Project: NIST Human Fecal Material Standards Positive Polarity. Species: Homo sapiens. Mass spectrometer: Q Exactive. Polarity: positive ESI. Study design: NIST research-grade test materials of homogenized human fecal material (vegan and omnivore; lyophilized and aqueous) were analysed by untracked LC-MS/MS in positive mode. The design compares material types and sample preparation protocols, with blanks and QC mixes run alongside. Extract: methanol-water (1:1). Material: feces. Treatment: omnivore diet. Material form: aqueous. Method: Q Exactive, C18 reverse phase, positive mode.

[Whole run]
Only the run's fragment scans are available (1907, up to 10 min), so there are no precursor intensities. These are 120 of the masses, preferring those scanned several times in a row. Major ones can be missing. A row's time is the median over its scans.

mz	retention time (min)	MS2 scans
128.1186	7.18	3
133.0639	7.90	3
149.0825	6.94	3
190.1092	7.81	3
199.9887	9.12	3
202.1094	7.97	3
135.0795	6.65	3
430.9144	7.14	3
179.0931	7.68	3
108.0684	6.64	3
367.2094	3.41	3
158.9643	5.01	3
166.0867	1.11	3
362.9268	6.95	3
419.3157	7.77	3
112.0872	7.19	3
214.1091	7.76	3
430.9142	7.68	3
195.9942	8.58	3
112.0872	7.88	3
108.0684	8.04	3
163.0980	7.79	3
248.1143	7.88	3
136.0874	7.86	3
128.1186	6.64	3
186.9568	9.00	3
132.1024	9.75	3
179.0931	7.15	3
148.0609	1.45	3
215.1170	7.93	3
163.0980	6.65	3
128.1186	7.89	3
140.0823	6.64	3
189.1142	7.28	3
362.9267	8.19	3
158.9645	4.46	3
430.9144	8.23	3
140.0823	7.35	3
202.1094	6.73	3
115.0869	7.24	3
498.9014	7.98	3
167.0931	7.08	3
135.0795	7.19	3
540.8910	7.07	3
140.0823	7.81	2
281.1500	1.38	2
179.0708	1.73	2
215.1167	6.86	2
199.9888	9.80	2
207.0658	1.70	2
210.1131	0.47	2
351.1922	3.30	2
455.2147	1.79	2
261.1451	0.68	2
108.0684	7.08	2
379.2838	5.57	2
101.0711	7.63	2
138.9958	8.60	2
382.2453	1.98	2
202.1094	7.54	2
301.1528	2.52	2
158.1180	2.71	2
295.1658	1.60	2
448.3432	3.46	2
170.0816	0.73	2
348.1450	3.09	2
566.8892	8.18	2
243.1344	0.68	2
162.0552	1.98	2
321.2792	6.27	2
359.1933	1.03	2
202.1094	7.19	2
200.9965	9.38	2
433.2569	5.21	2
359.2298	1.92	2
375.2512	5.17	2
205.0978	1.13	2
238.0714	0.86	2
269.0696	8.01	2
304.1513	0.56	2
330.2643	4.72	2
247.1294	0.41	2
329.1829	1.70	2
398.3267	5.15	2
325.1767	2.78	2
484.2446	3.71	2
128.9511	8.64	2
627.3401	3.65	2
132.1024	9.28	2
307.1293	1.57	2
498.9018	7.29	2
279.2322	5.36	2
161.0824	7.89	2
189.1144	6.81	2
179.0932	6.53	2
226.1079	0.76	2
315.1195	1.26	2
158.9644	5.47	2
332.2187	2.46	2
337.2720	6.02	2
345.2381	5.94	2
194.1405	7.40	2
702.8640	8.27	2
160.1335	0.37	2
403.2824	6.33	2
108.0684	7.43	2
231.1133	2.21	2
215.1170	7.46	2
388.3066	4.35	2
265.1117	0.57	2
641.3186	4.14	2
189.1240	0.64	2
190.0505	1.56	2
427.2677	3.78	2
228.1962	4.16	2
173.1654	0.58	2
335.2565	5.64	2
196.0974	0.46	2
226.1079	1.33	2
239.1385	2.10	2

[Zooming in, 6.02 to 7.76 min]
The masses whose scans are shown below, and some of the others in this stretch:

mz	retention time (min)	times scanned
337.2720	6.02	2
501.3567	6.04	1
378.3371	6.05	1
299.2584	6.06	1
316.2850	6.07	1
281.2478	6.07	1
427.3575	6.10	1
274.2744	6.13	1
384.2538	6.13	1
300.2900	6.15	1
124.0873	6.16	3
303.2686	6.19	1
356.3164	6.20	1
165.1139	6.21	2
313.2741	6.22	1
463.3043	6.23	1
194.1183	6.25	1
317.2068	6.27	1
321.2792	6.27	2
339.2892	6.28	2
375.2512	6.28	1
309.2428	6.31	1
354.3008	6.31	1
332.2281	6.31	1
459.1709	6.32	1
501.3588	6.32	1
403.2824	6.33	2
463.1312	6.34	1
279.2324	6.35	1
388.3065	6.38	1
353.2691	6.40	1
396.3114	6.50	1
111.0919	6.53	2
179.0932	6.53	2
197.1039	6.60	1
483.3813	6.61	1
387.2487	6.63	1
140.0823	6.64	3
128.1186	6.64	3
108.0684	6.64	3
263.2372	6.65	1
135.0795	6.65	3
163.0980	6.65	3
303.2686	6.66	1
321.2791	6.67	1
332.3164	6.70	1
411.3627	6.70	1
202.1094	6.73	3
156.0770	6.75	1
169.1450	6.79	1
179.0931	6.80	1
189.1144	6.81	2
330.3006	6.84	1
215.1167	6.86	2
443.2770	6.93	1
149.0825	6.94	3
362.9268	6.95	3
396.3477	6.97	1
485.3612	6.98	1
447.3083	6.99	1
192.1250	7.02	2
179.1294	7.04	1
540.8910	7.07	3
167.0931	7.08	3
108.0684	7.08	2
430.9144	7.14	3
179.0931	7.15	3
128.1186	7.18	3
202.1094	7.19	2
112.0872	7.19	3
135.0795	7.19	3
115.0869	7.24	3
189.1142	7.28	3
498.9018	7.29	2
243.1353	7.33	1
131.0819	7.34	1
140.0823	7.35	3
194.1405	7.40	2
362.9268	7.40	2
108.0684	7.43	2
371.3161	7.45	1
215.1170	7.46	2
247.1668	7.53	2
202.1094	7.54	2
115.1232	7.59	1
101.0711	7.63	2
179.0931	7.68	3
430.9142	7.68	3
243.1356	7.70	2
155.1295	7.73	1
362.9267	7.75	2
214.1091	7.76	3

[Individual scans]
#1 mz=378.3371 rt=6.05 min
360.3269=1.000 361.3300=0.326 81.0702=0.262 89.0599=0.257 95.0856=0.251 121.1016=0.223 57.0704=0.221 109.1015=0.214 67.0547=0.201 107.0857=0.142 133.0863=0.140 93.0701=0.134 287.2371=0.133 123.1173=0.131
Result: Composition C24H44NO2+; not identified further. Confidence 1.00.

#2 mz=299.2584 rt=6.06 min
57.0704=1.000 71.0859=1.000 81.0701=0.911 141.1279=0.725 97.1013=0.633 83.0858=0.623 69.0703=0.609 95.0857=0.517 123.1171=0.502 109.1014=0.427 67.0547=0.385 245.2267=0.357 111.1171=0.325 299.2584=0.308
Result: Composition C18H35O3+; not identified further. Confidence 1.00. Likely class: Fatty Acyls.

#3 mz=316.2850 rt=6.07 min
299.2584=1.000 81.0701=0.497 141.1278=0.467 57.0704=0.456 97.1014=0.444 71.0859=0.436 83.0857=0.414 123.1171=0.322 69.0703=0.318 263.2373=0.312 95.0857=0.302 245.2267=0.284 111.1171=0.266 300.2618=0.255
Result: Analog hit: Neodihydroprotolichesterinic acid | CC1C(=O)OC(CCCCCCCCCC(C)(C)C)C1C(=O)O | [M+NH4]+ | delta -27.9949 | -CO. So [M+NH4]+ of C18H34O3. Treat the relationship as a lead only.

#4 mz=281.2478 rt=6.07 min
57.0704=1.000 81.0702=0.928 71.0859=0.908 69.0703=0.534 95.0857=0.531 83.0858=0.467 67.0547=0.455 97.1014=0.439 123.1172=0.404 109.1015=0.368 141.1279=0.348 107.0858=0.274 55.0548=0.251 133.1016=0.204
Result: Comes out with scan 3, and together they fit one molecule, C18H34O3, as [M+NH4]+ there and [M+H-H2O]+ here. That would make the ion C18H33O2+.

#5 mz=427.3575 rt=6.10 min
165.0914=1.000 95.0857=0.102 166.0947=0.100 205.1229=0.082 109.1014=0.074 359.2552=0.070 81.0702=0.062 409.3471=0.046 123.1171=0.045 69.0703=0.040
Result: Fragment formulas: 205.1229 C13H17O2+, 165.0914 C10H13O2+, 109.1014 C8H13+, 95.0857 C7H11+. Composition C29H47O2+; not identified further. Confidence 1.00. Likely class: Prenol lipids.

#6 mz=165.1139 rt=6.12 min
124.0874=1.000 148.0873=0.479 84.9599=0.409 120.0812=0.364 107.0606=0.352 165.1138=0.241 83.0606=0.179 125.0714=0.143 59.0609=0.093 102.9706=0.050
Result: Composition C8H13N4+; not identified further. Confidence 1.00.

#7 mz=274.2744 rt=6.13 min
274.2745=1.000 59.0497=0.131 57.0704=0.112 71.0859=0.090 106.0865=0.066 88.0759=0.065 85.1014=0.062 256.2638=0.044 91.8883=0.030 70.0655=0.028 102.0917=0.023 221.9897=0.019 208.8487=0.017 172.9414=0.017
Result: Composition C16H36NO2+; not identified further. Confidence 1.00.

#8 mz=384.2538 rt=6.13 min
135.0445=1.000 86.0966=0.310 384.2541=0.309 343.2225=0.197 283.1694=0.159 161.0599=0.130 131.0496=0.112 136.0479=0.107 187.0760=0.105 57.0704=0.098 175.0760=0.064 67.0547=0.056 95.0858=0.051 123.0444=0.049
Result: Level 3: C24H33NO3 | [M+H]+ | guineensine or isomer | c1cc(C=CCCCCCCC=CC=CC(=O)NCC(C)C)cc2c1OCO2 Chain, branch and double-bond positions are not determined. Class: Benzodioxoles.

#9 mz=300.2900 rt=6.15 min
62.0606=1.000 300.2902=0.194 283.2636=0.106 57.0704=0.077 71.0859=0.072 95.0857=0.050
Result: The precursor loses H3N (ammonia) to 283.2636. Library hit: Palmitoylethanolamide; C18H37NO2; [M+H]+; CCCCCCCCCCCCCCCC(=O)NCCO. Chain, branch and double-bond positions are not determined.

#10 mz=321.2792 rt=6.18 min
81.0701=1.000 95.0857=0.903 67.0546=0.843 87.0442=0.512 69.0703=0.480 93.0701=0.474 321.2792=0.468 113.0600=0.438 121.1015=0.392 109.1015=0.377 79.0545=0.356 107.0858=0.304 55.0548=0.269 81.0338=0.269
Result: Assigned product ions: 95.0857 C7H11+, 81.0701 C6H9+, 67.0546 C5H7+. Composition C21H37O2+; not identified further. Confidence 1.00.

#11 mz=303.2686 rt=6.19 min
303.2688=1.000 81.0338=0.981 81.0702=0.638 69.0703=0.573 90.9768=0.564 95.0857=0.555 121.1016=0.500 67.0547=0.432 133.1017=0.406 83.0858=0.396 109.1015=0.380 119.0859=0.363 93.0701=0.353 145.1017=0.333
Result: Assigned ions: 95.0857 C7H11+, 81.0702 C6H9+, 81.0338 C5H5O+, 69.0703 C5H9+. Composition C21H35O+; not identified further. Confidence 1.00.
Structure candidates for C21H34O [M+H]+, most likely first:
  2-[(8Z,11Z)-heptadeca-8,11-dienyl]furan, CCCCCC=CCC=CCCCCCCCc1ccco1, p=0.11
  not listed, p=0.89

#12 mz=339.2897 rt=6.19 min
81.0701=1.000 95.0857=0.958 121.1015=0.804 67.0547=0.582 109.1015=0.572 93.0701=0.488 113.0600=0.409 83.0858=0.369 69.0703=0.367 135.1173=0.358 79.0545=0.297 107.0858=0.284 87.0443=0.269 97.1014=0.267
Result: Assigned product ions: 121.1015 C9H13+, 109.1015 C8H13+, 95.0857 C7H11+, 93.0701 C7H9+, 81.0701 C6H9+, 67.0547 C5H7+. Composition C21H39O3+; not identified further. Confidence 1.00.

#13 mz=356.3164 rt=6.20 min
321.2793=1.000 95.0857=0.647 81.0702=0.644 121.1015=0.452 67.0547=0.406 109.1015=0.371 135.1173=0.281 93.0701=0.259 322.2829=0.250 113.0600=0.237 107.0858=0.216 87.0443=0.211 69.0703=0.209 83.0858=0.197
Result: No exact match. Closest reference: MG 18:2 ([M+NH4]+ 372.3108), shifted by -15.9949 (-O). So [M+NH4]+ of C21H38O3. The link is tentative.

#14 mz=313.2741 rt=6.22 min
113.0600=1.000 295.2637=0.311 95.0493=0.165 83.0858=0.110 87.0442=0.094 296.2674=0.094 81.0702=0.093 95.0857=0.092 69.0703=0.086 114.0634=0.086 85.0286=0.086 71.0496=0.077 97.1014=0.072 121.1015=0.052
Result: Peaks explained: 295.2637 C19H35O2+, 113.0600 C6H9O2+. Composition C19H37O3+; not identified further. Confidence 0.99.

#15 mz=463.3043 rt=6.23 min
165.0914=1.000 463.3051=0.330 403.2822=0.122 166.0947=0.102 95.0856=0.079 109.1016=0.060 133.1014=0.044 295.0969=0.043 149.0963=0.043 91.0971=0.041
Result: Likely formula C25H44O6 ([M+Na]+, ion C25H44NaO6+). This ion alone may not settle the call. Confidence 0.90.

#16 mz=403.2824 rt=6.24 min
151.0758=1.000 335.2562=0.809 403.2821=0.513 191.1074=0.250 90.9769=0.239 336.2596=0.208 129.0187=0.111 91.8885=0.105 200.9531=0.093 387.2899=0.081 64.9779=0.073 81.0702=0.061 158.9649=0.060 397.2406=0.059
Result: Best ion formula, uncertain: C23H40NaO4+. This ion alone may not settle the call. Confidence 0.56.

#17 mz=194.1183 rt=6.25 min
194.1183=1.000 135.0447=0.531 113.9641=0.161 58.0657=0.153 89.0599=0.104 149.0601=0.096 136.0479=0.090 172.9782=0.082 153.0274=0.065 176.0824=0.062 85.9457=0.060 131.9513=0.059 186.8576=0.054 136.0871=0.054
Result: Peaks explained: 149.0601 C9H9O2+, 135.0447 C8H7O2+, 58.0657 C3H8N+. Likely formula C11H15NO2 ([M+H]+, ion C11H16NO2+). Confidence 0.82.
Structure candidates for C11H15NO2 [M+H]+, most likely first:
  1,3-Benzodioxolylbutanamine, CCC(N)Cc1ccc2c(c1)OCO2, p=0.07
  CNC(C)Cc1cccc(C(=O)O)c1 (in silico), p=0.03
  not listed, p=0.90

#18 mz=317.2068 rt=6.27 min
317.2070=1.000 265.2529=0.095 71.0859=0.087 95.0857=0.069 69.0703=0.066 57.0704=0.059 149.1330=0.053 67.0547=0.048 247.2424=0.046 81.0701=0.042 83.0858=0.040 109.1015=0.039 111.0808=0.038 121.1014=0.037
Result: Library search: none. Formula: undetermined. Low-mass fragments fit 149.1330 C11H17+, 95.0857 C7H11+, 71.0859 C5H11+, 69.0703 C5H9+, 57.0704 C4H9+.

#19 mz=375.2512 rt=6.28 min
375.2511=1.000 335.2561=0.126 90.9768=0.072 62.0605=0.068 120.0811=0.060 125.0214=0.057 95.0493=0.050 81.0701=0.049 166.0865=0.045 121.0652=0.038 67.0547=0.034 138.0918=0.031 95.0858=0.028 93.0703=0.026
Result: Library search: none. Formula: undetermined. Low-mass fragments fit 121.0652 C8H9O+, 120.0811 C8H10N+, 95.0493 C6H7O+, 81.0701 C6H9+, 62.0605 C2H8NO+.

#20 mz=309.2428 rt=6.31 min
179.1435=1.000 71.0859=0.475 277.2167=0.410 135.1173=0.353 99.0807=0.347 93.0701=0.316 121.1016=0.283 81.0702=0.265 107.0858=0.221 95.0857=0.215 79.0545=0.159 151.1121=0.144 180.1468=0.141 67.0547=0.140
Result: Composition C19H33O3+; not identified further. Confidence 1.00. Likely class: Fatty Acyls.

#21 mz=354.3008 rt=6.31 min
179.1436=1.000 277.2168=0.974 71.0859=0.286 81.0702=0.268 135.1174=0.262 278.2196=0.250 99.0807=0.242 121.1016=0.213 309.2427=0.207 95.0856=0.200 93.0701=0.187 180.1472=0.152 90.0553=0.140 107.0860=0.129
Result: A weak lead: FA 20:3;O methyl ester, C21H36O3, [M+NH4]+. Confidence 0.53.

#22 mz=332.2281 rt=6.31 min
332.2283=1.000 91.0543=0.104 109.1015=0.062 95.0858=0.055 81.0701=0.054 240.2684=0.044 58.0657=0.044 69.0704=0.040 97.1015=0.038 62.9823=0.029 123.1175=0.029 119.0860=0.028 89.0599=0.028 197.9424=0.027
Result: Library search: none. Formula: undetermined. Low-mass fragments fit 109.1015 C8H13+, 95.0858 C7H11+, 91.0543 C7H7+, 81.0701 C6H9+, 58.0657 C3H8N+.

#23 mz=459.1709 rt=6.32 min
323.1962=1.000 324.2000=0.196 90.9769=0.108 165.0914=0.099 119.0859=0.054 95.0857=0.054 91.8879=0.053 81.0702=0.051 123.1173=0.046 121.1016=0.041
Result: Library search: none. Formula: undetermined. Low-mass fragments fit 119.0859 C9H11+, 95.0857 C7H11+, 81.0702 C6H9+.

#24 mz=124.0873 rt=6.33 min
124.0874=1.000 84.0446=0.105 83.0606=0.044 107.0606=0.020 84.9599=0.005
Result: Composition C6H10N3+; not identified further.

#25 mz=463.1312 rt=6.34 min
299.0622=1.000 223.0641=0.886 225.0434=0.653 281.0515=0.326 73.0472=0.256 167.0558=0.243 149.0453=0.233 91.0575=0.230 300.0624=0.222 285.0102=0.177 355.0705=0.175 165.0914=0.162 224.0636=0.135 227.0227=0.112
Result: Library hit: CC1CN(c2ccc(OC(F)(F)F)cc2)CC(C)N1S(=O)(=O)c1cccc2c1CC(C(=O)O)C2; C23H25F3N2O5S; [M+H-2H2O]+.

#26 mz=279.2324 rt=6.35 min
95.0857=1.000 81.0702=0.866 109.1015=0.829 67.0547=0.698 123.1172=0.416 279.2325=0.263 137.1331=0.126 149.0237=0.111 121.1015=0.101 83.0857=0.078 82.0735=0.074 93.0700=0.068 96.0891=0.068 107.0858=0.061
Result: Fragments: 95.0857 C7H11+, 81.0702 C6H9+. Composition C18H31O2+; not identified further. Confidence 1.00. Likely class: Fatty Acyls.

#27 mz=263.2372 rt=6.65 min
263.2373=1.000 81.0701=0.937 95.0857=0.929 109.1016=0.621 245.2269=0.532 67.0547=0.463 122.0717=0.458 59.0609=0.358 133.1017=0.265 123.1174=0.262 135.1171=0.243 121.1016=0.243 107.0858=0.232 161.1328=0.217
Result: Assigned product ions: 109.1016 C8H13+, 95.0857 C7H11+, 81.0701 C6H9+. Composition C18H31O+; not identified further. Confidence 1.00. Likely class: Fatty Acyls.

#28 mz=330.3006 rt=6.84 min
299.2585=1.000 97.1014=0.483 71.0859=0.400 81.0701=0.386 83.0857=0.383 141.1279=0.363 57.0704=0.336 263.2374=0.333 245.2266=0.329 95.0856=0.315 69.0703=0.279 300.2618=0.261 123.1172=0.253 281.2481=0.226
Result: Fragment formulas: 299.2585 C18H35O3+, 97.1014 C7H13+. Likely formula C19H36O3 ([M+NH4]+, ion C19H40NO3+). Confidence 0.88.

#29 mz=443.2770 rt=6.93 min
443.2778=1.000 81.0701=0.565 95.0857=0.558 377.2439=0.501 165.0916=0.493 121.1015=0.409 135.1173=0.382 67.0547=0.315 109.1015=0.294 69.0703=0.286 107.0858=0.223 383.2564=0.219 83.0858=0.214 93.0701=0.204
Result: Fragments: 165.0916 C10H13O2+, 95.0857 C7H11+, 81.0701 C6H9+. Likely formula C25H40O5 ([M+Na]+, ion C25H40NaO5+). Confidence 0.96.

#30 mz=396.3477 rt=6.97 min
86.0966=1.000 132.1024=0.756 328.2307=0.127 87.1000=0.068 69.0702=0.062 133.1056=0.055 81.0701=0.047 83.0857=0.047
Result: Assigned ions: 132.1024 C6H14NO2+, 86.0966 C5H12N+, 83.0857 C6H11+, 81.0701 C6H9+, 69.0702 C5H9+. Likely formula C24H45NO3 ([M+H]+, ion C24H46NO3+). Confidence 0.94. Likely class: Carboxylic acids and derivatives.

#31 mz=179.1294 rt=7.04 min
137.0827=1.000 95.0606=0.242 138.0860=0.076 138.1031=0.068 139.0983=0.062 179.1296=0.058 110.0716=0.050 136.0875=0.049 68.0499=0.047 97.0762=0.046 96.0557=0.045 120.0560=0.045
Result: Fragments: 138.1031 C7H12N3+, 137.0827 C6H9N4+, 95.0606 C5H7N2+. Composition C9H15N4+; not identified further. Confidence 1.00.

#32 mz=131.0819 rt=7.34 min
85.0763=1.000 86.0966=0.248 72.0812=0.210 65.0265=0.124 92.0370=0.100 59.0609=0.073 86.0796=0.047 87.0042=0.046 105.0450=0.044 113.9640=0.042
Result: Likely formula C5H10N2O2 ([M+H]+, ion C5H11N2O2+). Confidence 0.90.

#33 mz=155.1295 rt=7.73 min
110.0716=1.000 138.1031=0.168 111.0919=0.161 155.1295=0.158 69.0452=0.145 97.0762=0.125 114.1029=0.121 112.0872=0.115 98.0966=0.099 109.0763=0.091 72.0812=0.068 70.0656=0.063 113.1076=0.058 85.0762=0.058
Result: Fragments: 138.1031 C7H12N3+, 111.0919 C6H11N2+, 110.0716 C5H8N3+. Composition C7H15N4+; not identified further. Confidence 1.00.

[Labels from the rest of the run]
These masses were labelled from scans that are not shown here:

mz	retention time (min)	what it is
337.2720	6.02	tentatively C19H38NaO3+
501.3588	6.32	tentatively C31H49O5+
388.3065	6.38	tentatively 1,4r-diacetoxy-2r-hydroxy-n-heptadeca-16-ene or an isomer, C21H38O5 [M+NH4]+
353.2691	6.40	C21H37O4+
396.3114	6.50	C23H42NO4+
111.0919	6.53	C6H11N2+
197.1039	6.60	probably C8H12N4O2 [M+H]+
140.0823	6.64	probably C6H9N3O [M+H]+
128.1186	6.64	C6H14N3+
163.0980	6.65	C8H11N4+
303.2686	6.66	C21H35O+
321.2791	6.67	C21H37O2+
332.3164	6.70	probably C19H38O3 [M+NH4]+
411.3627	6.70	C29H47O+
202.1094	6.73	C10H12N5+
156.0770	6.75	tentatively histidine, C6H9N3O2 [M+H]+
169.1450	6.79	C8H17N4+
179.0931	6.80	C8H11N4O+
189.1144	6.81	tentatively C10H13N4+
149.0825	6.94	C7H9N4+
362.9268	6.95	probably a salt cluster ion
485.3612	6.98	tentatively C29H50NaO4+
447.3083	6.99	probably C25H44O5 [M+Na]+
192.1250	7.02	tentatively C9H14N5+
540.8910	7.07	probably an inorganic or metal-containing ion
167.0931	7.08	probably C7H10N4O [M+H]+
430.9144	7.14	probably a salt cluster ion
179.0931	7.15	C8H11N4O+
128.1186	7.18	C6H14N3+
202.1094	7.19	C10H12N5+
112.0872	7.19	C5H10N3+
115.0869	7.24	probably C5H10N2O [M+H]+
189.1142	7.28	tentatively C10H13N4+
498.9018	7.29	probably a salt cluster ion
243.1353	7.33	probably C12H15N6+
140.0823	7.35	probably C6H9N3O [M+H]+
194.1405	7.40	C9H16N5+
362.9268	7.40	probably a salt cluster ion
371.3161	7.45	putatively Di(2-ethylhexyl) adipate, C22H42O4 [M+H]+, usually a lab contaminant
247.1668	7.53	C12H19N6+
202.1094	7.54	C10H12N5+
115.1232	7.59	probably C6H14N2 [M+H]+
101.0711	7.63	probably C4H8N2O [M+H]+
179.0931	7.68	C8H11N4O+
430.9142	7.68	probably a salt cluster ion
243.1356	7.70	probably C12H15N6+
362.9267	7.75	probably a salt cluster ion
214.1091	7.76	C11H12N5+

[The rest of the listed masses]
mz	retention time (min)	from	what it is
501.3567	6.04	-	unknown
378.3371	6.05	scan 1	C24H44NO2+
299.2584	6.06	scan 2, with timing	probably [M+H]+ of the molecule that gives 316.2850 (C18H34O3)
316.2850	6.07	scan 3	probably C18H34O3 [M+NH4]+
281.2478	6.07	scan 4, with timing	probably [M+H-H2O]+ of the molecule that gives 316.2850 (C18H34O3)
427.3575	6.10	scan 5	C29H47O2+
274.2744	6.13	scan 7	C16H36NO2+
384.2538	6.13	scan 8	tentatively guineensine or an isomer, C24H33NO3 [M+H]+
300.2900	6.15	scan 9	putatively Palmitoylethanolamide or an isomer, C18H37NO2 [M+H]+
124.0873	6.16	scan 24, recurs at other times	probably C6H10N3+ (perhaps background, or a peak's tail)
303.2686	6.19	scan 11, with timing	probably [M+H-2H2O]+ of the molecule that gives 356.3164 (C21H38O3)
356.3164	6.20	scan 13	probably C21H38O3 [M+NH4]+
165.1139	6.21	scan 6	C8H13N4+
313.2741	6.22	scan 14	C19H37O3+
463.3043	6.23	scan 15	probably C25H44O6 [M+Na]+
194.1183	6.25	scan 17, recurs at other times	probably C11H15NO2 [M+H]+ (perhaps background, or a peak's tail)
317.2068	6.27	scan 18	unknown
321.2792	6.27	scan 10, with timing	probably [M+H-H2O]+ of the molecule that gives 356.3164 (C21H38O3)
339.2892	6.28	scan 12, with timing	probably [M+H]+ of the molecule that gives 356.3164 (C21H38O3)
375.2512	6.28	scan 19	unknown
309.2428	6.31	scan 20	C19H33O3+
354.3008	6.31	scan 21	tentatively FA 20:3;O methyl ester, C21H36O3 [M+NH4]+
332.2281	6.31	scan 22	unknown
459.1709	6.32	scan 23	unknown
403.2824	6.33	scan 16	tentatively C23H40NaO4+
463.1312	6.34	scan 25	putatively CC1CN(c2ccc(OC(F)(F)F)cc2)CC(C)N1S(=O)(=O)c1cccc2c1CC(C(=O)O)C2, C23H25F3N2O5S [M+H-2H2O]+
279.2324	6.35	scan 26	C18H31O2+
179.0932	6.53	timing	probably [M+H-H2O]+ of the molecule that gives 197.1039 (C8H12N4O2)
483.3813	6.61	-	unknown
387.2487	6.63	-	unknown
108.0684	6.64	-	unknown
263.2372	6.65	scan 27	C18H31O+
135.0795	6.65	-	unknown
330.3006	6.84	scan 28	probably C19H36O3 [M+NH4]+
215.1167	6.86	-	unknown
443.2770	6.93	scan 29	probably C25H40O5 [M+Na]+
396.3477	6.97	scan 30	probably C24H45NO3 [M+H]+
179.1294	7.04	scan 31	C9H15N4+
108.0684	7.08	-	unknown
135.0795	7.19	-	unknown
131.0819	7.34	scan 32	probably C5H10N2O2 [M+H]+
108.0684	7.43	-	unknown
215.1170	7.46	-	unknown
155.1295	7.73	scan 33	C7H15N4+

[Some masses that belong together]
- At 6.07 min, 3 masses probably come from one molecule, C18H34O3: 316.2850 [M+NH4]+, 299.2584 [M+H]+ and 281.2478 [M+H-H2O]+.
- At 6.20 min, 4 masses probably come from one molecule, C21H38O3: 356.3164 [M+NH4]+, 339.2892 [M+H]+, 321.2792 [M+H-H2O]+ and 303.2686 [M+H-2H2O]+.
- At 6.60 min, 2 masses probably come from one molecule, C8H12N4O2: 197.1039 [M+H]+ and 179.0932 [M+H-H2O]+.